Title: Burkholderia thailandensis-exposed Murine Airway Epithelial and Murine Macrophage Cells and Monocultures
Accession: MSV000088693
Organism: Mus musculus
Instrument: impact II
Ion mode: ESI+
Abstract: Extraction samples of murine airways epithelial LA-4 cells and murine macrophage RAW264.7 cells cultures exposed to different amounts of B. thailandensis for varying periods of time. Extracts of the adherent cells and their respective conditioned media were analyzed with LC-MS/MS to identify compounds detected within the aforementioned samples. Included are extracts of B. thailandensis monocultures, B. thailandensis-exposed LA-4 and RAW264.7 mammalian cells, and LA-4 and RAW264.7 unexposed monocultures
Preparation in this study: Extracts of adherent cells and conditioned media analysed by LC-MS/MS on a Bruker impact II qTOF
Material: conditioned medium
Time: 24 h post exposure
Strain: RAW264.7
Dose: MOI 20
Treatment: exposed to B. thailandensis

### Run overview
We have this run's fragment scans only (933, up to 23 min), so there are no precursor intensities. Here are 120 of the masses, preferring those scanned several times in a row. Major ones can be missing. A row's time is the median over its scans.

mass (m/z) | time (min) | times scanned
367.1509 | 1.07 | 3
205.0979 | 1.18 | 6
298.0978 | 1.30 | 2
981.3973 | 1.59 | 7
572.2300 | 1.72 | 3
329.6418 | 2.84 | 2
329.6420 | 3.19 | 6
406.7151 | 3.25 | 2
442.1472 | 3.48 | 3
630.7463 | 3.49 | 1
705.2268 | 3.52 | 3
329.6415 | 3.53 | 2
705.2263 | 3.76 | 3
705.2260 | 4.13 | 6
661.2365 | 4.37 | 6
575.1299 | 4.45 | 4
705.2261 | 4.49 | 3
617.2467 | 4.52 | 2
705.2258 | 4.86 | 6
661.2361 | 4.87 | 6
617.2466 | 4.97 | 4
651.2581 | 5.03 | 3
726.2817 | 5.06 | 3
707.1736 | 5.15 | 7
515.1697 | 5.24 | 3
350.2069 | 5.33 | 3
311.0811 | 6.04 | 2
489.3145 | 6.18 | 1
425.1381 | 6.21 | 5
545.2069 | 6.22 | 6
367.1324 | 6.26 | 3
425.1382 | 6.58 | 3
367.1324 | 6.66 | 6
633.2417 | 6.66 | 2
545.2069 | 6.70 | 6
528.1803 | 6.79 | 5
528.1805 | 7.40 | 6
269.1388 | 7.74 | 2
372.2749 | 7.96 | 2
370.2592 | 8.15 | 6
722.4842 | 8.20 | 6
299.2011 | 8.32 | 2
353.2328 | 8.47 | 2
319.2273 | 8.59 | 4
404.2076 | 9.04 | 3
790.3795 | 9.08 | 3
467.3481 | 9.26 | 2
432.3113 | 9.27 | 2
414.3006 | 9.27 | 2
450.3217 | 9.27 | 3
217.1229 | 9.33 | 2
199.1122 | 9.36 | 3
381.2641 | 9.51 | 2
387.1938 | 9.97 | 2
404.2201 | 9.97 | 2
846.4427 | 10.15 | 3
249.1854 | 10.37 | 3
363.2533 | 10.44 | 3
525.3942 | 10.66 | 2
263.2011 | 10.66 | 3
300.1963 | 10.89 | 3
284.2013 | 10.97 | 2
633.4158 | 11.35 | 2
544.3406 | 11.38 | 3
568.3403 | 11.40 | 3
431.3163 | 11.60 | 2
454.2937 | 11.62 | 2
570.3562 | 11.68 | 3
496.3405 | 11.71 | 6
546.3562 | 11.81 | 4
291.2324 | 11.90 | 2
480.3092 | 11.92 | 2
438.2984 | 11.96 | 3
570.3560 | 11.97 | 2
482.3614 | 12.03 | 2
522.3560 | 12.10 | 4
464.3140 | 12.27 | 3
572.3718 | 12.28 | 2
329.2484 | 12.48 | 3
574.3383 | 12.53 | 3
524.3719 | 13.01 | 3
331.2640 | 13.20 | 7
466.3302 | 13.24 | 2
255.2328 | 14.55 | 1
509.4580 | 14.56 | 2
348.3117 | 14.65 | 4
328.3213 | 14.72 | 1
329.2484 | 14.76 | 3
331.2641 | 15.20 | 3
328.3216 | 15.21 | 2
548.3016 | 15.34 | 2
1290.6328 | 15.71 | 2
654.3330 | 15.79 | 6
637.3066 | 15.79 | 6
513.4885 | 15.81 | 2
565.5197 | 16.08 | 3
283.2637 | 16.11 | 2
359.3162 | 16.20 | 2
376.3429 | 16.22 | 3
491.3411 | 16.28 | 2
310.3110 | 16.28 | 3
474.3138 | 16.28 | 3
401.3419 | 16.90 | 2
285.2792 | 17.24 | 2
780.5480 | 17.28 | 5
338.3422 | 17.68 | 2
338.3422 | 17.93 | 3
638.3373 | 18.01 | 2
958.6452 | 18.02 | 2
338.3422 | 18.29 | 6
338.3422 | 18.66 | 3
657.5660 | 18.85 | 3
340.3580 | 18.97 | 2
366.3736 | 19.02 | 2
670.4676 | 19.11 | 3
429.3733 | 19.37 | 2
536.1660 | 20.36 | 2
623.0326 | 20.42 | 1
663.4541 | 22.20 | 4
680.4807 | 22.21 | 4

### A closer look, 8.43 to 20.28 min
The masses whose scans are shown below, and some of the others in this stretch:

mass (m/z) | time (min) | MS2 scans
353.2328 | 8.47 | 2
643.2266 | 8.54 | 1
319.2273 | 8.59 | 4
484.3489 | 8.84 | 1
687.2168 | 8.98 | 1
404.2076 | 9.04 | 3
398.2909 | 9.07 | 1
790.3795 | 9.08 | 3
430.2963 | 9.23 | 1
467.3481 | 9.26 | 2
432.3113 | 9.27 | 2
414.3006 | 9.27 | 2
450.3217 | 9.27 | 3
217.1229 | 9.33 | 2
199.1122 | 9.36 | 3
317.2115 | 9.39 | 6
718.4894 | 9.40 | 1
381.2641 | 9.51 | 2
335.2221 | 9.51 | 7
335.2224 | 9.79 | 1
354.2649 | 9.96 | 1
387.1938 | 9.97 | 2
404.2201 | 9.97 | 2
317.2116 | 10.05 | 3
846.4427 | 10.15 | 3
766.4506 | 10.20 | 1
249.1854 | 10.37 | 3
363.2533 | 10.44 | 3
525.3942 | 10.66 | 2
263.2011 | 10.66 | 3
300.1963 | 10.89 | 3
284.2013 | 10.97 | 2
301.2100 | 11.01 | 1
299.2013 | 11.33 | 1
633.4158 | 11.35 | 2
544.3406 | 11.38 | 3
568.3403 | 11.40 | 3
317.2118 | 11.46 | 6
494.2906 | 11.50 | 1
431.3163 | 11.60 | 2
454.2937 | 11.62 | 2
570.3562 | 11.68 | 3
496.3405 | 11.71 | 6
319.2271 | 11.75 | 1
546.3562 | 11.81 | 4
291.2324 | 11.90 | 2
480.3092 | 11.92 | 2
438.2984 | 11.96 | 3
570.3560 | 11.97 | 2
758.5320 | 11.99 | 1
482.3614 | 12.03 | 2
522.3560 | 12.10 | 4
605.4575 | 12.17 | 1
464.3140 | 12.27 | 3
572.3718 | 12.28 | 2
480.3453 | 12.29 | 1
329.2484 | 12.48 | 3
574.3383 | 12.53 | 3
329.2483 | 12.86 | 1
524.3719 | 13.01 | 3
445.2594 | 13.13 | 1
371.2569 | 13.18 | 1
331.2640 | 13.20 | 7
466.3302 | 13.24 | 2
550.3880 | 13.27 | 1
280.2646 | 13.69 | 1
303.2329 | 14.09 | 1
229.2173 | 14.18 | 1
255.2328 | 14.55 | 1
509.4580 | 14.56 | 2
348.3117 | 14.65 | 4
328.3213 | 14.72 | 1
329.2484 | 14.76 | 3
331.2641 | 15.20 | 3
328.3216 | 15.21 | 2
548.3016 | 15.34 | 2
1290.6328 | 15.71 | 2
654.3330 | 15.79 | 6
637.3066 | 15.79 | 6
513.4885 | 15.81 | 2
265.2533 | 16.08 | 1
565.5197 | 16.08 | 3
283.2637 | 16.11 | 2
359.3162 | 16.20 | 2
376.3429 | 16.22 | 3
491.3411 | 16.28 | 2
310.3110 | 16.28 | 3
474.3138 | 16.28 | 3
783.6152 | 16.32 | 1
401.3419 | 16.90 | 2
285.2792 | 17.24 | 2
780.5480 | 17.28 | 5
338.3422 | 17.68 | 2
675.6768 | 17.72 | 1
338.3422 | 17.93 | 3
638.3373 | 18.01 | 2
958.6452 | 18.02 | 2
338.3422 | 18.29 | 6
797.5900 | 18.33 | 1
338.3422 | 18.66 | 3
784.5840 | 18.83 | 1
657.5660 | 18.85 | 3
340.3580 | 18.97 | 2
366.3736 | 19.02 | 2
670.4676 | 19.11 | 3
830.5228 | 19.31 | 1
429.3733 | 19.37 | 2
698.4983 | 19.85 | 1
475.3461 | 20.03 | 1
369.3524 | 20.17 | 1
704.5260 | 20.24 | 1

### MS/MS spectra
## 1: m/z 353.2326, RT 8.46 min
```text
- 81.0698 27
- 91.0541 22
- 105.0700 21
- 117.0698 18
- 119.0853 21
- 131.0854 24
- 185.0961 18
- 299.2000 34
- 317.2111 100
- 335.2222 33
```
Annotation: The ion is C20H33O5+. Estimated probability 1.00.
Annotated peaks:
  81.0698 C6H9+
  91.0541 C7H7+
  105.0700 C8H9+
  117.0698 C9H9+
  119.0853 C9H11+
  131.0854 C10H11+
  185.0961 C13H13O+
  317.2111 C20H29O3+ (2 H2O lost)
  335.2222 C20H31O4+ (H2O lost)

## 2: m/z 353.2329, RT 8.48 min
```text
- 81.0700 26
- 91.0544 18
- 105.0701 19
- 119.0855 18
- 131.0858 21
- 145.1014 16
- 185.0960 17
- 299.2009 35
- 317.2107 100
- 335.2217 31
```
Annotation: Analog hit: dinoprost | CCCCCC(O)C=CC1C(O)CC(O)C1CC=CCCCC(=O)O | [M+H-H2O]+ | delta +15.9949 | +O. That gives C20H33O5+. Treat the relationship as a lead only.
Annotated peaks:
  81.0700 C6H9+
  91.0544 C7H7+
  105.0701 C8H9+
  119.0855 C9H11+
  131.0858 C10H11+
  145.1014 C11H13+
  299.2009 C20H27O2+ (3 H2O lost)
  317.2107 C20H29O3+ (2 H2O lost)
  335.2217 C20H31O4+ (H2O lost)

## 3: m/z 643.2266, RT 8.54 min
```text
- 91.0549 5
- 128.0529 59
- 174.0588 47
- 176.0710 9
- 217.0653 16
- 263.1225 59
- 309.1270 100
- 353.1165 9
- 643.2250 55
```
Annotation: Likely formula C31H38N4O7S2 ([M+H]+, ion C31H39N4O7S2+). Estimated probability 0.75.
Ranked candidates for C31H38N4O7S2 [M+H]+:
  CC1(C)SC(C(NC(=O)Cc2ccccc2)C(=O)N2C(CNC(=O)Cc3ccccc3)SC(C)(C)C2C(=O)O)NC1C(=O)O: 0.48
  CC1(C)SC(C(NC(=O)Cc2ccccc2)C(=O)O)NC1C(=O)N1C(CNC(=O)Cc2ccccc2)SC(C)(C)C1C(=O)O: 0.13
  something else: 0.39
Annotated peaks:
  91.0549 C7H7+
  128.0529 C6H10NS+
  174.0588 C7H12NO2S+
  176.0710 C10H10NO2+
  263.1225 C14H19N2OS+
  643.2250 C31H39N4O7S2+ (precursor)

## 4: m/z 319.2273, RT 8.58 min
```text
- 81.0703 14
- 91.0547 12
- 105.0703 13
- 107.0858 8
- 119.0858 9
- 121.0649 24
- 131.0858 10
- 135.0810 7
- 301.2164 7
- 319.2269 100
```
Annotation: The ion is C20H31O3+. Estimated probability 1.00.
Ranked candidates:
  CCCCCCC=CC1=C(CC=CCCCC(=O)O)C(=O)CC1 as [M+H]+: 0.13
  Prostaglandin A1, CCCCCC(O)C=CC1C=CC(=O)C1CCCCCCC(=O)O as [M+H-H2O]+: 0.05
  CCCCCC=CC=C1C(=O)CCC1CC=CCCCC(=O)O as [M+H]+: 0.04
  CCCCCC(O)C=CC1=C(CCCCCCC(=O)O)CCC1=O as [M+H-H2O]+: 0.03
  something else: 0.75
Annotated peaks:
  81.0703 C6H9+
  91.0547 C7H7+
  105.0703 C8H9+
  107.0858 C8H11+
  119.0858 C9H11+
  121.0649 C8H9O+
  131.0858 C10H11+
  135.0810 C9H11O+
  301.2164 C20H29O2+ (H2O lost)
  319.2269 C20H31O3+ (precursor)

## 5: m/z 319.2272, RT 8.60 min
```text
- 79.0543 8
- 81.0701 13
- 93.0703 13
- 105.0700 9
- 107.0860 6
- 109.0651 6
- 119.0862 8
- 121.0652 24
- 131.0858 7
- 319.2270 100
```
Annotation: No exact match. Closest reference: Trestolone, CC1CC2=CC(=O)CCC2C2CCC3(C)C(O)CCC3C12 ([M+H]+ 289.2162), shifted by +30.0106 (+CH2O). Likely C20H30O3, observed as [M+H]+. Treat the relationship as a lead only.
Annotated peaks:
  79.0543 C6H7+
  81.0701 C6H9+
  93.0703 C7H9+
  105.0700 C8H9+
  107.0860 C8H11+
  109.0651 C7H9O+
  119.0862 C9H11+
  121.0652 C8H9O+
  131.0858 C10H11+
  319.2270 C20H31O3+ (precursor)

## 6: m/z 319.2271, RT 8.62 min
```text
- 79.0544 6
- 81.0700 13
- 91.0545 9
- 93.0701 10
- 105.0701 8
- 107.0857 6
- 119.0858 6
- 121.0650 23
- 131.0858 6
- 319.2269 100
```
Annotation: The ion is C20H31O3+. Estimated probability 1.00.
Ranked candidates:
  CCCCCCC=CC1=C(CC=CCCCC(=O)O)C(=O)CC1 as [M+H]+: 0.13
  Prostaglandin A1, CCCCCC(O)C=CC1C=CC(=O)C1CCCCCCC(=O)O as [M+H-H2O]+: 0.05
  CCCCCC=CC=C1C(=O)CCC1CC=CCCCC(=O)O as [M+H]+: 0.04
  CCCCCC(O)C=CC1=C(CCCCCCC(=O)O)CCC1=O as [M+H-H2O]+: 0.03
  something else: 0.75
Annotated peaks:
  79.0544 C6H7+
  81.0700 C6H9+
  91.0545 C7H7+
  93.0701 C7H9+
  105.0701 C8H9+
  107.0857 C8H11+
  119.0858 C9H11+
  121.0650 C8H9O+
  131.0858 C10H11+
  319.2269 C20H31O3+ (precursor)

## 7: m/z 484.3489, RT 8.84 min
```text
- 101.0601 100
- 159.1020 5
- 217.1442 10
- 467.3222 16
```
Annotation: Tentative composition C23H50NO9+. Estimated probability 0.90.
Annotated peaks:
  101.0601 C5H9O2+
  159.1020 C8H15O3+
  217.1442 C11H21O4+
  467.3222 C23H47O9+ (NH3 lost)

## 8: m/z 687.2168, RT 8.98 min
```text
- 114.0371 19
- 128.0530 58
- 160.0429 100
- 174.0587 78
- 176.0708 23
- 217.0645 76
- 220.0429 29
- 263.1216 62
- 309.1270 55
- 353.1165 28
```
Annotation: Likely formula C32H38N4O9S2 ([M+H]+, ion C32H39N4O9S2+). Estimated probability 0.74.
Ranked candidates for C32H38N4O9S2 [M+H]+:
  CC1(C)SC(C(NC(=O)Cc2ccccc2)C(=O)N2C(C(NC(=O)Cc3ccccc3)C(=O)O)SC(C)(C)C2C(=O)O)NC1C(=O)O: 0.62
  something else: 0.38
Annotated peaks:
  114.0371 C5H8NS+
  128.0530 C6H10NS+
  160.0429 C6H10NO2S+
  174.0587 C7H12NO2S+
  176.0708 C10H10NO2+
  263.1216 C14H19N2OS+

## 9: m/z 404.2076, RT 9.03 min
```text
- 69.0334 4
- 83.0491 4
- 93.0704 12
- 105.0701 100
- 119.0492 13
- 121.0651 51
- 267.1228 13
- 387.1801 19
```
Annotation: Likely formula C22H26O6 ([M+NH4]+, ion C22H30NO6+). Estimated probability 0.96.
Ranked candidates for C22H26O6 [M+NH4]+:
  Cc1ccc(C2OC3COC(c4ccc(C)cc4)OC3C(C(O)CO)O2)cc1: 0.47
  Cc1cccc(C2OC3COC(c4cccc(C)c4)OC3C(C(O)CO)O2)c1: 0.06
  Cc1ccccc1C1OC2COC(c3ccccc3C)OC2C(C(O)CO)O1: 0.05
  Cc1ccc(C2OCC(C3OC(c4ccc(C)cc4)OC3C(O)CO)O2)cc1: 0.04
  something else: 0.38
Annotated peaks:
  93.0704 C7H9+
  105.0701 C8H9+
  119.0492 C8H7O+
  121.0651 C8H9O+
  267.1228 C14H19O5+
  387.1801 C22H27O6+ (NH3 lost)

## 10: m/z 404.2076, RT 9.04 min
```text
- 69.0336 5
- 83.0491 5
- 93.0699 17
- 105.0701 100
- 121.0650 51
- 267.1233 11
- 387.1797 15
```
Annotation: Likely formula C22H26O6 ([M+NH4]+, ion C22H30NO6+). Estimated probability 0.94.
Ranked candidates for C22H26O6 [M+NH4]+:
  Cc1ccc(C2OC3COC(c4ccc(C)cc4)OC3C(C(O)CO)O2)cc1: 0.47
  Cc1ccc(C2OCC(C(O)C(O)C3COC(c4ccc(C)cc4)O3)O2)cc1: 0.09
  Cc1ccccc1C1OC2COC(c3ccccc3C)OC2C(C(O)CO)O1: 0.04
  Cc1ccc(C2OCC(C3OC(c4ccc(C)cc4)OC3C(O)CO)O2)cc1: 0.03
  something else: 0.37
Annotated peaks:
  69.0336 C4H5O+
  83.0491 C5H7O+
  93.0699 C7H9+
  105.0701 C8H9+
  121.0650 C8H9O+
  267.1233 C14H19O5+
  387.1797 C22H27O6+ (NH3 lost)

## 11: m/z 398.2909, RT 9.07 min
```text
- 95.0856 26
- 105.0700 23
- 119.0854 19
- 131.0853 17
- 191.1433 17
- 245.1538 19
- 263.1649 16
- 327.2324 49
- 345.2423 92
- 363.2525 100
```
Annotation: Likely formula C22H36O5 ([M+NH4]+, ion C22H40NO5+). Estimated probability 0.79.
Ranked candidates for C22H36O5 [M+NH4]+:
  C=CC(O)(CC=CC1C(O)CC(=O)C1CCCCCCC(=O)O)CCCC: 0.11
  CCCCCC(O)C=CC1CC(C)(C)C(=O)C1CC(=O)CCCCC(=O)O: 0.07
  CCCC(O)(CC=CC1C(=O)CC(O)C1CCCCCCC(=O)O)C1CC1: 0.06
  Dihomo-PGI2, CCCCCC(O)C=CC1C(O)CC2OC(=CCCCCCC(=O)O)CC21: 0.04
  CCCCCC(O)C=CC1C(CCCCCCC(=O)O)=C(C(C)=O)CC1O: 0.04
  something else: 0.68
Annotated peaks:
  95.0856 C7H11+
  105.0700 C8H9+
  119.0854 C9H11+
  131.0853 C10H11+
  191.1433 C13H19O+
  327.2324 C22H31O2+
  345.2423 C22H33O3+ (2 H2O + NH3 lost)
  363.2525 C22H35O4+ (H2O + NH3 lost)

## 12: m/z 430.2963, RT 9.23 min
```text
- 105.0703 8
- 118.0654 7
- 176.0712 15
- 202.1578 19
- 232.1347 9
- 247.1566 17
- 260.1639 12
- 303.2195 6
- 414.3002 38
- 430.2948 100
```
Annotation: Tentative composition C26H40NO4+. Possibly formed in the source. Estimated probability 0.56.
Annotated peaks:
  105.0703 C8H9+
  118.0654 C8H8N+
  176.0712 C10H10NO2+
  232.1347 C14H18NO2+
  247.1566 C15H21NO2+•
  303.2195 C19H29NO2+•
  430.2948 C26H40NO4+ (precursor)

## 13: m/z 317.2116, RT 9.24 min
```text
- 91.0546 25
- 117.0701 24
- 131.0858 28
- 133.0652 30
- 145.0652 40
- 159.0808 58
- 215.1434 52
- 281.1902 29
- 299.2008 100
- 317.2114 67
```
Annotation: The ion is C20H29O3+. Estimated probability 1.00.
Annotated peaks:
  91.0546 C7H7+
  117.0701 C9H9+
  131.0858 C10H11+
  133.0652 C9H9O+
  145.0652 C10H9O+
  159.0808 C11H11O+
  215.1434 C15H19O+
  281.1902 C20H25O+ (2 H2O lost)
  299.2008 C20H27O2+ (H2O lost)
  317.2114 C20H29O3+ (precursor)

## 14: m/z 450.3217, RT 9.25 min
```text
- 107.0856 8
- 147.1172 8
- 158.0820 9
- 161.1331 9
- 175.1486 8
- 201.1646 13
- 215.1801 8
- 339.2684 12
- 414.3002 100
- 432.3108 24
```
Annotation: Putatively Glycoursodeoxycholic acid (C26H43NO5, [M+H]+): CC(CCC(=O)NCC(=O)O)C1CCC2C3C(O)CC4CC(O)CCC4(C)C3CCC12C Could also be glycodeoxycholic acid (CC(CCC(=O)NCC(=O)O)C1CCC2C3CCC4CC(O)CCC4(C)C3CC(O)C12C). Class: Steroids and steroid derivatives.
Annotated peaks:
  107.0856 C8H11+
  147.1172 C11H15+
  158.0820 C7H12NO3+
  161.1331 C12H17+
  175.1486 C13H19+
  201.1646 C15H21+
  215.1801 C16H23+
  339.2684 C24H35O+
  414.3002 C26H40NO3+ (2 H2O lost)
  432.3108 C26H42NO4+ (H2O lost)

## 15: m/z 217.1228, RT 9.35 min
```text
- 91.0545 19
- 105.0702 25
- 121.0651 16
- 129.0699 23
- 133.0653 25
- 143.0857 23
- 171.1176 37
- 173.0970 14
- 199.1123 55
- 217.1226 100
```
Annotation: The ion is C14H17O2+. Estimated probability 1.00.
Annotated peaks:
  91.0545 C7H7+
  105.0702 C8H9+
  121.0651 C8H9O+ (C6H8O lost)
  129.0699 C10H9+ (C4H8O2 lost)
  133.0653 C9H9O+ (C5H8O lost)
  143.0857 C11H11+ (C3H6O2 lost)
  171.1176 C13H15+ (CH2O2 lost)
  173.0970 C12H13O+ (C2H4O lost)
  199.1123 C14H15O+ (H2O lost)
  217.1226 C14H17O2+ (precursor)

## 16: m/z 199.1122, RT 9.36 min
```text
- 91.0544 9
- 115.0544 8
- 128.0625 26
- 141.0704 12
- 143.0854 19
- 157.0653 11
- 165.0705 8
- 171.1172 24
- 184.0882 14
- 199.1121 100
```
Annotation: The ion is C14H15O+. Estimated probability 1.00.
Annotated peaks:
  91.0544 C7H7+
  115.0544 C9H7+ (C5H8O lost)
  128.0625 C10H8+•
  141.0704 C11H9+ (C3H6O lost)
  143.0854 C11H11+ (C3H4O lost)
  157.0653 C11H9O+ (C3H6 lost)
  165.0705 C13H9+
  171.1172 C13H15+ (CO lost)
  184.0882 C13H12O+•
  199.1121 C14H15O+ (precursor)

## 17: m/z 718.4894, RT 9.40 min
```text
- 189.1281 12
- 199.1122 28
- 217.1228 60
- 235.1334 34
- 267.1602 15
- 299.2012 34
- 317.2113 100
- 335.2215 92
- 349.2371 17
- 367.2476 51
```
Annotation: Ranked ion formulas (unconfirmed): C41H68NO9+, score 0.75. The first would be C41H67NO9 as [M+H]+. Under C41H68NO9+: assigned ions: 367.2476 C21H35O5+, 349.2371 C21H33O4+, 335.2215 C20H31O4+, 317.2113 C20H29O3+, 299.2012 C20H27O2+, 267.1602 C15H23O4+, 235.1334 C14H19O3+, 217.1228 C14H17O2+, 199.1122 C14H15O+, 189.1281 C13H17O+. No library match.

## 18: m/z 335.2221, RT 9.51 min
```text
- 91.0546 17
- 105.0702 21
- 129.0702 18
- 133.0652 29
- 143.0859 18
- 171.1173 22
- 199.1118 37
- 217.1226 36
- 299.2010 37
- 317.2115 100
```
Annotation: The ion is C20H31O4+. Estimated probability 1.00.
Ranked candidates:
  delta-12-PGJ2 (LMFA03010020), CCCCCC(O)CC=C1C(=O)C=CC1CC=CCCCC(=O)O as [M+H]+: 0.35
  delta-12-Prostaglandin D2, CCCCCC(O)CC=C1C(=O)CC(O)C1CC=CCCCC(=O)O as [M+H-H2O]+: 0.14
  something else: 0.51
Annotated peaks:
  91.0546 C7H7+
  105.0702 C8H9+
  129.0702 C10H9+
  133.0652 C9H9O+
  143.0859 C11H11+
  171.1173 C13H15+
  217.1226 C14H17O2+
  299.2010 C20H27O2+ (2 H2O lost)
  317.2115 C20H29O3+ (H2O lost)

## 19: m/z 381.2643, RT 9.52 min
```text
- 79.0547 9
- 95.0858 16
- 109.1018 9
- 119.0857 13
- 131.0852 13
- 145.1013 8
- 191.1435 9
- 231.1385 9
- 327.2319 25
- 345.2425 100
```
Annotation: The ion is C22H37O5+. Estimated probability 0.97.
Ranked candidates for C22H36O5 [M+H]+:
  Dihomo-PGI2, CCCCCC(O)C=CC1C(O)CC2OC(=CCCCCCC(=O)O)CC21: 0.17
  CCCCCC(O)C=CC1C(CCCCCCC(=O)O)=C(C(C)=O)CC1O: 0.04
  something else: 0.79
Annotated peaks:
  79.0547 C6H7+
  95.0858 C7H11+
  109.1018 C8H13+
  119.0857 C9H11+
  131.0852 C10H11+
  145.1013 C11H13+
  191.1435 C13H19O+
  327.2319 C22H31O2+ (3 H2O lost)
  345.2425 C22H33O3+ (2 H2O lost)

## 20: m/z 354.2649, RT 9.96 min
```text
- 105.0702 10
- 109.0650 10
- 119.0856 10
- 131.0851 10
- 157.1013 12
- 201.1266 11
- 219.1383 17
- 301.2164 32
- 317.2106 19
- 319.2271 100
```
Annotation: Likely formula C20H32O4 ([M+NH4]+, ion C20H36NO4+). Estimated probability 0.98.
Ranked candidates for C20H32O4 [M+NH4]+:
  Prostaglandin A1, CCCCCC(O)C=CC1C=CC(=O)C1CCCCCCC(=O)O: 0.47
  CCCCCC(O)C=CC1=C(CCCCCCC(=O)O)CCC1=O: 0.18
  8-[2-oxo-5-[(E)-3-oxohept-1-enyl]cyclopentyl]octanoic acid, CCCCC(=O)C=CC1CCC(=O)C1CCCCCCCC(=O)O: 0.04
  something else: 0.31
Annotated peaks:
  105.0702 C8H9+
  109.0650 C7H9O+
  119.0856 C9H11+
  131.0851 C10H11+
  157.1013 C12H13+
  301.2164 C20H29O2+ (2 H2O + NH3 lost)
  319.2271 C20H31O3+ (H2O + NH3 lost)

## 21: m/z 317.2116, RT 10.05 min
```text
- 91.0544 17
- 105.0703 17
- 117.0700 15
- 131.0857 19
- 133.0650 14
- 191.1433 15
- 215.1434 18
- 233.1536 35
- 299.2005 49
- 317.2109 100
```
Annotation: The ion is C20H29O3+. Estimated probability 1.00.
Annotated peaks:
  91.0544 C7H7+
  105.0703 C8H9+
  117.0700 C9H9+
  131.0857 C10H11+
  133.0650 C9H9O+
  191.1433 C13H19O+
  215.1434 C15H19O+
  233.1536 C15H21O2+ (C5H8O lost)
  299.2005 C20H27O2+ (H2O lost)
  317.2109 C20H29O3+ (precursor)

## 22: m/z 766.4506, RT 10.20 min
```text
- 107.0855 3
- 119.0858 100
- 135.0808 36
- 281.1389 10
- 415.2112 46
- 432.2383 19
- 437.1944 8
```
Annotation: By mass alone: 135.0808 C9H11O+, 119.0858 C9H11+. Formula: undetermined. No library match.

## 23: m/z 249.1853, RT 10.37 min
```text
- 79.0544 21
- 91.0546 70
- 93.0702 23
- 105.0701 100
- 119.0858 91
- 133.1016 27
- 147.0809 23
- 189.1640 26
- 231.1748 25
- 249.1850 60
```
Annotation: Likely formula C16H24O2 ([M+H]+, ion C16H25O2+). Estimated probability 0.75.
Annotated peaks:
  79.0544 C6H7+
  91.0546 C7H7+
  93.0702 C7H9+
  105.0701 C8H9+
  119.0858 C9H11+
  133.1016 C10H13+
  147.0809 C10H11O+
  189.1640 C14H21+ (C2H4O2 lost)
  231.1748 C16H23O+ (H2O lost)
  249.1850 C16H25O2+ (precursor)

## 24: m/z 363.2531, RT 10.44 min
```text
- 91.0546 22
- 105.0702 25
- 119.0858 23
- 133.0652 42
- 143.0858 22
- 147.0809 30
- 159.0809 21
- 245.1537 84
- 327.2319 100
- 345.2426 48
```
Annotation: The ion is C22H35O4+. Estimated probability 1.00.
Annotated peaks:
  91.0546 C7H7+
  105.0702 C8H9+
  119.0858 C9H11+
  133.0652 C9H9O+
  143.0858 C11H11+
  147.0809 C10H11O+
  159.0809 C11H11O+
  245.1537 C16H21O2+
  327.2319 C22H31O2+ (2 H2O lost)
  345.2426 C22H33O3+ (H2O lost)

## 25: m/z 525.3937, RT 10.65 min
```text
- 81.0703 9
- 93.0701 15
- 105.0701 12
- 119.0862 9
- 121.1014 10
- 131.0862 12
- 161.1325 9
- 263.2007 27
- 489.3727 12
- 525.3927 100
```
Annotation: Tentative composition C34H53O4+. Estimated probability 0.87.
Annotated peaks:
  81.0703 C6H9+
  93.0701 C7H9+
  105.0701 C8H9+
  119.0862 C9H11+
  121.1014 C9H13+
  131.0862 C10H11+
  161.1325 C12H17+
  263.2007 C17H27O2+
  489.3727 C34H49O2+ (2 H2O lost)
  525.3927 C34H53O4+ (precursor)

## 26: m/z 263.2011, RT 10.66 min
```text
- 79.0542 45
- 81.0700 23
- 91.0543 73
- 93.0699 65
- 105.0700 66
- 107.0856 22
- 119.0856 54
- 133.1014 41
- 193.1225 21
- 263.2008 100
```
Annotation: The ion is C17H27O2+. Estimated probability 1.00.
Annotated peaks:
  79.0542 C6H7+
  81.0700 C6H9+
  91.0543 C7H7+
  93.0699 C7H9+
  105.0700 C8H9+
  107.0856 C8H11+
  119.0856 C9H11+
  133.1014 C10H13+
  193.1225 C12H17O2+ (C5H10 lost)
  263.2008 C17H27O2+ (precursor)

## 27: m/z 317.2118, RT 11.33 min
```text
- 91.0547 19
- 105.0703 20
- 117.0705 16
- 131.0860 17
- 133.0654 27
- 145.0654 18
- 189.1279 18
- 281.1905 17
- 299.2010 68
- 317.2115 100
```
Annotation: The ion is C20H29O3+. Estimated probability 1.00.
Annotated peaks:
  91.0547 C7H7+
  105.0703 C8H9+
  117.0705 C9H9+
  131.0860 C10H11+
  133.0654 C9H9O+
  145.0654 C10H9O+
  189.1279 C13H17O+
  281.1905 C20H25O+ (2 H2O lost)
  299.2010 C20H27O2+ (H2O lost)
  317.2115 C20H29O3+ (precursor)

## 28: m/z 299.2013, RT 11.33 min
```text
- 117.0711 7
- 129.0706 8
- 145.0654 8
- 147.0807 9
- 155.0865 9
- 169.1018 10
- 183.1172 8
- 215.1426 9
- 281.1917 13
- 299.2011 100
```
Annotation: The ion is C20H27O2+. This ion alone may not settle the call. Estimated probability 0.98.
Annotated peaks:
  117.0711 C9H9+
  129.0706 C10H9+
  145.0654 C10H9O+
  147.0807 C10H11O+
  155.0865 C12H11+
  169.1018 C13H13+
  183.1172 C14H15+
  281.1917 C20H25O+ (H2O lost)
  299.2011 C20H27O2+ (precursor)

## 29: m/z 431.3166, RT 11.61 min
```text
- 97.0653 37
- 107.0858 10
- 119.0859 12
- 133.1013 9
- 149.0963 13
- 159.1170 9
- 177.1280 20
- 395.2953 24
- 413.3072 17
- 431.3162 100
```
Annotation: The ion is C27H43O4+. Estimated probability 1.00. Likely class: Steroids and steroid derivatives.
Annotated peaks:
  97.0653 C6H9O+
  107.0858 C8H11+
  119.0859 C9H11+
  133.1013 C10H13+
  149.0963 C10H13O+
  159.1170 C12H15+
  177.1280 C12H17O+
  395.2953 C27H39O2+ (2 H2O lost)
  413.3072 C27H41O3+ (H2O lost)
  431.3162 C27H43O4+ (precursor)

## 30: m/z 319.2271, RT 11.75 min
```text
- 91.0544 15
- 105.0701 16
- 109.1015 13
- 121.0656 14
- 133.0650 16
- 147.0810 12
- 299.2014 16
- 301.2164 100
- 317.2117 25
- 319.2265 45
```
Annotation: The ion is C20H31O3+. Estimated probability 1.00.
Ranked candidates:
  Prostaglandin A1, CCCCCC(O)C=CC1C=CC(=O)C1CCCCCCC(=O)O as [M+H-H2O]+: 0.16
  Epoxyeicosatetraenoic acid, O=C(O)CCCCCCCCCCCC=CC=CC=CC1=CO1 as [M+H]+: 0.14
  CCCCCC(O)C=CC1=C(CCCCCCC(=O)O)CCC1=O as [M+H-H2O]+: 0.14
  15-deoxy--delta12,14-Prostaglandin A1, CCCCCC=CC=C1C=CC(=O)C1CCCCCCC(=O)O as [M+H]+: 0.14
  CCCCCC=CC=C1C(=O)C=CC1CCCCCCC(=O)O as [M+H]+: 0.10
  something else: 0.32
Annotated peaks:
  91.0544 C7H7+
  105.0701 C8H9+
  109.1015 C8H13+
  121.0656 C8H9O+
  133.0650 C9H9O+
  147.0810 C10H11O+
  301.2164 C20H29O2+ (H2O lost)
  319.2265 C20H31O3+ (precursor)

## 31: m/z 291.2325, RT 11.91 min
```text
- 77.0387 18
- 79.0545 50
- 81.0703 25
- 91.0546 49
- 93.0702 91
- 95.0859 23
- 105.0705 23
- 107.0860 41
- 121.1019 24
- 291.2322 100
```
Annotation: The ion is C19H31O2+. Estimated probability 1.00. Likely class: Fatty Acyls.
Annotated peaks:
  77.0387 C6H5+
  79.0545 C6H7+
  81.0703 C6H9+
  91.0546 C7H7+
  93.0702 C7H9+
  95.0859 C7H11+
  105.0705 C8H9+
  107.0860 C8H11+
  121.1019 C9H13+
  291.2322 C19H31O2+ (precursor)

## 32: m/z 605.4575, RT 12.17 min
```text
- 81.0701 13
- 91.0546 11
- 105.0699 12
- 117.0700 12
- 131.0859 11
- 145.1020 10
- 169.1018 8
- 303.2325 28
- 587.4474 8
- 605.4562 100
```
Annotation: The ion is C40H61O4+. Estimated probability 0.99.
Annotated peaks:
  81.0701 C6H9+
  91.0546 C7H7+
  105.0699 C8H9+
  117.0700 C9H9+
  131.0859 C10H11+
  145.1020 C11H13+
  169.1018 C13H13+
  303.2325 C20H31O2+
  587.4474 C40H59O3+ (H2O lost)
  605.4562 C40H61O4+ (precursor)

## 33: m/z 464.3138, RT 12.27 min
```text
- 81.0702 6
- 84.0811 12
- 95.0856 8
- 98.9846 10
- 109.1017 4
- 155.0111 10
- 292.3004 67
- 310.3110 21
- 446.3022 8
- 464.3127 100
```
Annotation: Likely formula C23H46NO6P ([M+H]+, ion C23H47NO6P+). Estimated probability 0.96. Likely class: Glycerophospholipids.
Ranked candidates for C23H46NO6P [M+H]+:
  CCCCCC=CCC=CCCCCCCCCNCCOP(=O)(O)OCC(O)CO (in silico): 0.13
  something else: 0.87
Annotated peaks:
  81.0702 C6H9+
  84.0811 C5H10N+
  95.0856 C7H11+
  98.9846 H4O4P+
  109.1017 C8H13+
  155.0111 C3H8O5P+
  292.3004 C20H38N+
  310.3110 C20H40NO+
  464.3127 C23H47NO6P+ (precursor)

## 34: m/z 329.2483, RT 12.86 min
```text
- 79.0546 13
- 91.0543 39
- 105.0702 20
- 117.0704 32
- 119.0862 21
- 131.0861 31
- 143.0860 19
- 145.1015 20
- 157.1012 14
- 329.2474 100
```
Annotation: Likely the lipid FA 22:5;O (C22H34O3, [M+H-H2O]+). Estimated probability 0.75.
Annotated peaks:
  79.0546 C6H7+
  91.0543 C7H7+
  105.0702 C8H9+
  117.0704 C9H9+
  119.0862 C9H11+
  131.0861 C10H11+
  143.0860 C11H11+
  145.1015 C11H13+
  157.1012 C12H13+
  329.2474 C22H33O2+ (precursor)

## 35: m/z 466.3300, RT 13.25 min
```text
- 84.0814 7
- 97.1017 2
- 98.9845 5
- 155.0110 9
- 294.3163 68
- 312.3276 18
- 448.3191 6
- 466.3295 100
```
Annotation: Likely formula C23H48NO6P ([M+H]+, ion C23H49NO6P+). Estimated probability 0.95. Likely class: Glycerophospholipids.
Annotated peaks:
  84.0814 C5H10N+
  98.9845 H4O4P+
  155.0110 C3H8O5P+
  294.3163 C20H40N+
  312.3276 C20H42NO+
  448.3191 C23H47NO5P+ (H2O lost)
  466.3295 C23H49NO6P+ (precursor)

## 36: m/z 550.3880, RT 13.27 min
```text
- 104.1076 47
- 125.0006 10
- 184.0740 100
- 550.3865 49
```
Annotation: [M+H]+ of LPC 20:1, C28H56NO7P. Estimated probability 0.99.
Annotated peaks:
  104.1076 C5H14NO+
  125.0006 C2H6O4P+
  184.0740 C5H15NO4P+
  550.3865 C28H57NO7P+ (precursor)

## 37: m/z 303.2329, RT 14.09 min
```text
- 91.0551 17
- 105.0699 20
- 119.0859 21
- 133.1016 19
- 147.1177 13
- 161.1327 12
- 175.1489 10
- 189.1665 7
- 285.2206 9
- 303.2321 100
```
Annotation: The ion is C20H31O2+. Estimated probability 1.00.
Annotated peaks:
  91.0551 C7H7+
  105.0699 C8H9+
  119.0859 C9H11+
  133.1016 C10H13+
  147.1177 C11H15+
  161.1327 C12H17+
  175.1489 C13H19+
  303.2321 C20H31O2+ (precursor)

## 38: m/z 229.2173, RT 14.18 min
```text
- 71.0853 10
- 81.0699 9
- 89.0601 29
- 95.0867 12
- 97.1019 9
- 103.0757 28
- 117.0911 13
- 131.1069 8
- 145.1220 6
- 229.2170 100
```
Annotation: The ion is C14H29O2+. Estimated probability 1.00.
Annotated peaks:
  71.0853 C5H11+
  81.0699 C6H9+
  95.0867 C7H11+
  97.1019 C7H13+
  103.0757 C5H11O2+
  117.0911 C6H13O2+
  131.1069 C7H15O2+ (C7H14 lost)
  145.1220 C8H17O2+ (C6H12 lost)
  229.2170 C14H29O2+ (precursor)

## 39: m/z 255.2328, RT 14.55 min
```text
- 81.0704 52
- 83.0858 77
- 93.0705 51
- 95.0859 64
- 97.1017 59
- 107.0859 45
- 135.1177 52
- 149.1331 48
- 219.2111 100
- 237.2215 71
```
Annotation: The ion is C16H31O2+. Estimated probability 1.00.
Annotated peaks:
  81.0704 C6H9+
  83.0858 C6H11+
  93.0705 C7H9+
  95.0859 C7H11+
  97.1017 C7H13+
  107.0859 C8H11+
  135.1177 C10H15+
  219.2111 C16H27+ (2 H2O lost)
  237.2215 C16H29O+ (H2O lost)

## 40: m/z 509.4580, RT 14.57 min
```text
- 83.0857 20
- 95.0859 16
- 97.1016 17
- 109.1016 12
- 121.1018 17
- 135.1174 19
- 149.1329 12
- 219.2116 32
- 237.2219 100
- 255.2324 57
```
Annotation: The ion is C32H61O4+. Estimated probability 0.99.
Annotated peaks:
  83.0857 C6H11+
  95.0859 C7H11+
  97.1016 C7H13+
  109.1016 C8H13+
  121.1018 C9H13+
  135.1174 C10H15+
  149.1329 C11H17+
  219.2116 C16H27+
  237.2219 C16H29O+
  255.2324 C16H31O2+

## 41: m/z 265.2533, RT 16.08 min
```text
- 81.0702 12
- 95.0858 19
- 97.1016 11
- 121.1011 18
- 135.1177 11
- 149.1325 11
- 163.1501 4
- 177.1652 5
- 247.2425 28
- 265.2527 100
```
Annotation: The ion is C18H33O+. Estimated probability 1.00. Likely class: Fatty Acyls.
Annotated peaks:
  81.0702 C6H9+
  95.0858 C7H11+
  97.1016 C7H13+
  121.1011 C9H13+
  135.1177 C10H15+
  149.1325 C11H17+
  177.1652 C13H21+ (C5H12O lost)
  247.2425 C18H31+ (H2O lost)
  265.2527 C18H33O+ (precursor)

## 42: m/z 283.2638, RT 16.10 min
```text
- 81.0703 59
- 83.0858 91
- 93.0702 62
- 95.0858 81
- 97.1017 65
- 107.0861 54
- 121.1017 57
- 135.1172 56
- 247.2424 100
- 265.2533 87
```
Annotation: The ion is C18H35O2+. Estimated probability 1.00.
Annotated peaks:
  81.0703 C6H9+
  83.0858 C6H11+
  93.0702 C7H9+
  95.0858 C7H11+
  97.1017 C7H13+
  107.0861 C8H11+
  121.1017 C9H13+
  135.1172 C10H15+
  247.2424 C18H31+ (2 H2O lost)
  265.2533 C18H33O+ (H2O lost)

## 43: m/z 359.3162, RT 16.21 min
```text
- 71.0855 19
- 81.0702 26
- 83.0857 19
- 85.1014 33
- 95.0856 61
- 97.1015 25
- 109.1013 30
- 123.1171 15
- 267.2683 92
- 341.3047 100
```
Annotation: [M+H]+ of C21H42O4. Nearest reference: MG 18:0; the fit is partial. Compound class: monoacylglycerol.
Annotated peaks:
  71.0855 C5H11+
  81.0702 C6H9+
  83.0857 C6H11+
  85.1014 C6H13+
  95.0856 C7H11+
  97.1015 C7H13+
  109.1013 C8H13+
  123.1171 C9H15+
  267.2683 C18H35O+ (C3H8O3 lost)
  341.3047 C21H41O3+ (H2O lost)

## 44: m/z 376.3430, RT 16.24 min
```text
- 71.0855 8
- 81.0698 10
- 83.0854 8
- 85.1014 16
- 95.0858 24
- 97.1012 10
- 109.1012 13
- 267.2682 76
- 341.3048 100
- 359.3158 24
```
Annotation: Elutes with scan 43, and together they fit one molecule, C21H42O4, as [M+H]+ there and [M+NH4]+ here. C21H42O4, [M+NH4]+: MG 18:0 or an isomer (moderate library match). Compound class: monoacylglycerol.
Annotated peaks:
  71.0855 C5H11+
  81.0698 C6H9+
  83.0854 C6H11+
  85.1014 C6H13+
  95.0858 C7H11+
  97.1012 C7H13+
  109.1012 C8H13+
  341.3048 C21H41O3+ (H2O + NH3 lost)

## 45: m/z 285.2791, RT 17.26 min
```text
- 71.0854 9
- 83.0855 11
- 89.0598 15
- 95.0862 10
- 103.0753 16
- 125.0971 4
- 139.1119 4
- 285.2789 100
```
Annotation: Likely formula C18H36O2 ([M+H]+, ion C18H37O2+). Estimated probability 0.96. Likely class: Fatty Acyls.
Annotated peaks:
  71.0854 C5H11+
  83.0855 C6H11+
  95.0862 C7H11+
  103.0753 C5H11O2+
  125.0971 C8H13O+
  139.1119 C9H15O+
  285.2789 C18H37O2+ (precursor)

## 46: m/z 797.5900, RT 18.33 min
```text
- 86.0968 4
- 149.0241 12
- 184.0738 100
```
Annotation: Tentative composition C45H83NO8P+.

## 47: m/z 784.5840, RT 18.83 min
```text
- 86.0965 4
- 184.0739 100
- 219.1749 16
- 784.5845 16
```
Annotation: Likely formula C44H82NO8P ([M+H]+, ion C44H83NO8P+). Estimated probability 0.93. Likely class: Glycerophospholipids.
Annotated peaks:
  184.0739 C5H15NO4P+
  219.1749 C15H23O+
  784.5845 C44H83NO8P+ (precursor)

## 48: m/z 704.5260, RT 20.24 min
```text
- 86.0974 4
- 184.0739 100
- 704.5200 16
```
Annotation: The ion is C38H75NO8P+. Estimated probability 0.98. Likely class: Glycerophospholipids.
Annotated peaks:
  86.0974 C5H12N+
  184.0739 C5H15NO4P+
  704.5200 C38H75NO8P+ (precursor)

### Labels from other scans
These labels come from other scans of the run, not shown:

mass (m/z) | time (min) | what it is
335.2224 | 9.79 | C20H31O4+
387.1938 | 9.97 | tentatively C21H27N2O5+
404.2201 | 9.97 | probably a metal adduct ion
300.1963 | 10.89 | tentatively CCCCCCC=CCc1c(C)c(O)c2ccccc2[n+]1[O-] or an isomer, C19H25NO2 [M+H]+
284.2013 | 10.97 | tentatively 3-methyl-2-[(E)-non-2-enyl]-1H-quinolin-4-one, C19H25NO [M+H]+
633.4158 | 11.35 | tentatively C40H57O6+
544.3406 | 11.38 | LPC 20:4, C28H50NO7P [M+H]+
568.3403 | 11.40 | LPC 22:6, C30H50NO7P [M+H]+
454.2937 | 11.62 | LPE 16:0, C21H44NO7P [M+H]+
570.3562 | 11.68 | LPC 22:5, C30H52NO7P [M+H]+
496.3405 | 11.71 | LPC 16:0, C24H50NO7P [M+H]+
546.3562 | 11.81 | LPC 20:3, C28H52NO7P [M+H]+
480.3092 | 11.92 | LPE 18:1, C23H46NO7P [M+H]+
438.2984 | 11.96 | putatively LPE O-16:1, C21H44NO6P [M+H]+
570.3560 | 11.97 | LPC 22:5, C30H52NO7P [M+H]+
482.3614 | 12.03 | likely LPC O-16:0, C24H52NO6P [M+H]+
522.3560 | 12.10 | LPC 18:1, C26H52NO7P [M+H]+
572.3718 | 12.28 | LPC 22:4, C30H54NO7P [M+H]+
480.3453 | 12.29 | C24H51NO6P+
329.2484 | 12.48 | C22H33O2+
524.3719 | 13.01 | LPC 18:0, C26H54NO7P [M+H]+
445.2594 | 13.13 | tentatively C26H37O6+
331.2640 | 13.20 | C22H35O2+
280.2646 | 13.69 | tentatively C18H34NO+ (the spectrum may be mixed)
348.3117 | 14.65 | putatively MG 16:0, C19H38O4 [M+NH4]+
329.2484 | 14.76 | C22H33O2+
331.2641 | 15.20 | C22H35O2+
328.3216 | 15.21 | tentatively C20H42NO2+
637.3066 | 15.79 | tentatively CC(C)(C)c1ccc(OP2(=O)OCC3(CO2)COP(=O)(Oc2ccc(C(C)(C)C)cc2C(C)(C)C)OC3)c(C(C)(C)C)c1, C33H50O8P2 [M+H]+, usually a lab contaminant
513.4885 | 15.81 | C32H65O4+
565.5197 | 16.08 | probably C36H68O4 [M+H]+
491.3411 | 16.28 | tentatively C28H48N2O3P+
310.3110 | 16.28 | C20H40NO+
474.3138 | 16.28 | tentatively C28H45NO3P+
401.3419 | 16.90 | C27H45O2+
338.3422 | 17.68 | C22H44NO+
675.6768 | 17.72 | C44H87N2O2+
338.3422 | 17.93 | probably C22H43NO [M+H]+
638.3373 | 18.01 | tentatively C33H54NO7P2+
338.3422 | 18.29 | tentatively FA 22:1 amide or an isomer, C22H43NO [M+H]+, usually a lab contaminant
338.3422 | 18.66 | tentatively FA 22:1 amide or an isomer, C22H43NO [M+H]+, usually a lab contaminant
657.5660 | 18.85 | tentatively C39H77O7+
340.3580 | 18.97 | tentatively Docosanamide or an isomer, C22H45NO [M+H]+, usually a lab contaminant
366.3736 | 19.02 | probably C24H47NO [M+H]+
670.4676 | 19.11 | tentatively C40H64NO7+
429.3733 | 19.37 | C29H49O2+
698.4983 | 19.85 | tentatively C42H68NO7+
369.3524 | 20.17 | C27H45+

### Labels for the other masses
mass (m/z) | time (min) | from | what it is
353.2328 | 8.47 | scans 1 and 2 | C20H33O5+
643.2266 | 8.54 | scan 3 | probably C31H38N4O7S2 [M+H]+
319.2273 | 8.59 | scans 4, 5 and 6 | probably C20H30O3 [M+H]+
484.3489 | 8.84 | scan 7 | tentatively C23H50NO9+
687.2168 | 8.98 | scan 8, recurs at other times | probably C32H38N4O9S2 [M+H]+ (perhaps background, or a peak's tail)
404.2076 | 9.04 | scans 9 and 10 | probably C22H26O6 [M+NH4]+
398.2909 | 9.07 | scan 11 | probably C22H36O5 [M+NH4]+
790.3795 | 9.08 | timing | probably [2M+NH4]+ of the molecule that gives 404.2076 (C22H26O6)
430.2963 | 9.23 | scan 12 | tentatively C26H40NO4+
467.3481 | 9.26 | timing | probably [M+NH4]+ of the molecule that gives 450.3217 (putatively Glycoursodeoxycholic acid or an isomer)
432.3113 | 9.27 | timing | probably [M+H-H2O]+ of the molecule that gives 450.3217 (putatively Glycoursodeoxycholic acid or an isomer)
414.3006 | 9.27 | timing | probably [M+H-2H2O]+ of the molecule that gives 450.3217 (putatively Glycoursodeoxycholic acid or an isomer)
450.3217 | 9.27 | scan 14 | putatively Glycoursodeoxycholic acid or an isomer, C26H43NO5 [M+H]+
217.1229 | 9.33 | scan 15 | C14H17O2+
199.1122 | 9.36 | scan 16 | C14H15O+
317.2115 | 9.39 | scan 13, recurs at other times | C20H29O3+ (perhaps background, or a peak's tail)
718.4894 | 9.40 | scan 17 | not assigned
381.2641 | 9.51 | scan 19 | C22H37O5+
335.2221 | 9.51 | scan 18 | C20H31O4+
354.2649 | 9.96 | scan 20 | probably C20H32O4 [M+NH4]+
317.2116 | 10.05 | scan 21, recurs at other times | C20H29O3+ (perhaps background, or a peak's tail)
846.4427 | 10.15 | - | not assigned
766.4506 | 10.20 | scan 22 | not assigned
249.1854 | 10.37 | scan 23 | probably C16H24O2 [M+H]+
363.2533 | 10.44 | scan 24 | C22H35O4+
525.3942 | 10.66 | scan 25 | tentatively C34H53O4+
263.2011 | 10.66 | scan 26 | C17H27O2+
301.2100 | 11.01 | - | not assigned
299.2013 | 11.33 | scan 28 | probably C20H27O2+
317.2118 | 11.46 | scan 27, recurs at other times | C20H29O3+ (perhaps background, or a peak's tail)
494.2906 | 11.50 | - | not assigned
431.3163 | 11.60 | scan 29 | C27H43O4+
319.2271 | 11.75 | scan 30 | C20H31O3+
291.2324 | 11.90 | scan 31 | C19H31O2+
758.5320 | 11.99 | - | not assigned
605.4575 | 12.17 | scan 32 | C40H61O4+
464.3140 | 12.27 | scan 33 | probably C23H46NO6P [M+H]+
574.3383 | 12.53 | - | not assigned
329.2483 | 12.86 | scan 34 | likely FA 22:5;O, C22H34O3 [M+H-H2O]+
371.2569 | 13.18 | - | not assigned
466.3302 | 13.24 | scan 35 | probably C23H48NO6P [M+H]+
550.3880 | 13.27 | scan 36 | LPC 20:1, C28H56NO7P [M+H]+
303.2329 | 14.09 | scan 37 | C20H31O2+
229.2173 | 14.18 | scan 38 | C14H29O2+
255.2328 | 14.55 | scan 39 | C16H31O2+
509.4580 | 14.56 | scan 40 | C32H61O4+
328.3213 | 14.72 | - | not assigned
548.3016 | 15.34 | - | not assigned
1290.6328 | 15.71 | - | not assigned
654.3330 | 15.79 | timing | probably [M+NH4]+ of the molecule that gives 637.3066 (C33H50O8P2), usually a lab contaminant
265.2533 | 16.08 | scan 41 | C18H33O+
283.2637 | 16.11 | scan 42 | C18H35O2+
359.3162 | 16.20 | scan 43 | tentatively MG 18:0 or an isomer, C21H42O4 [M+H]+
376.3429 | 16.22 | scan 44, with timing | probably [M+NH4]+ of the molecule that gives 359.3162 (tentatively MG 18:0 or an isomer)
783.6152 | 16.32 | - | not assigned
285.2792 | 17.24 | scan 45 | probably C18H36O2 [M+H]+
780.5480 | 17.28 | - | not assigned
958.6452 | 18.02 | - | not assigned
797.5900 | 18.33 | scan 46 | perhaps an isotope peak of C45H83NO8P+
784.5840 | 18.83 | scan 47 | probably C44H82NO8P [M+H]+
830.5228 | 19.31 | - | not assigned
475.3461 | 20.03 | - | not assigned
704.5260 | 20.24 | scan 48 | C38H75NO8P+

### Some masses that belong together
- At 9.04 min, 2 masses probably come from one molecule, C22H26O6: 404.2076 [M+NH4]+ and 790.3795 [2M+NH4]+.
- At 9.27 min, 4 masses probably come from one molecule, putatively Glycoursodeoxycholic acid or an isomer (C26H43NO5): 450.3217 [M+H]+, 467.3481 [M+NH4]+, 432.3113 [M+H-H2O]+ and 414.3006 [M+H-2H2O]+.
- At 15.79 min, 2 masses probably come from one molecule, tentatively CC(C)(C)c1ccc(OP2(=O)OCC3(CO2)COP(=O)(Oc2ccc(C(C)(C)C)cc2C(C)(C)C)OC3)c(C(C)(C)C)c1 (C33H50O8P2), usually a lab contaminant: 637.3066 [M+H]+ and 654.3330 [M+NH4]+.
- At 16.20 min, 2 masses probably come from one molecule, tentatively MG 18:0 or an isomer (C21H42O4): 359.3162 [M+H]+ and 376.3429 [M+NH4]+.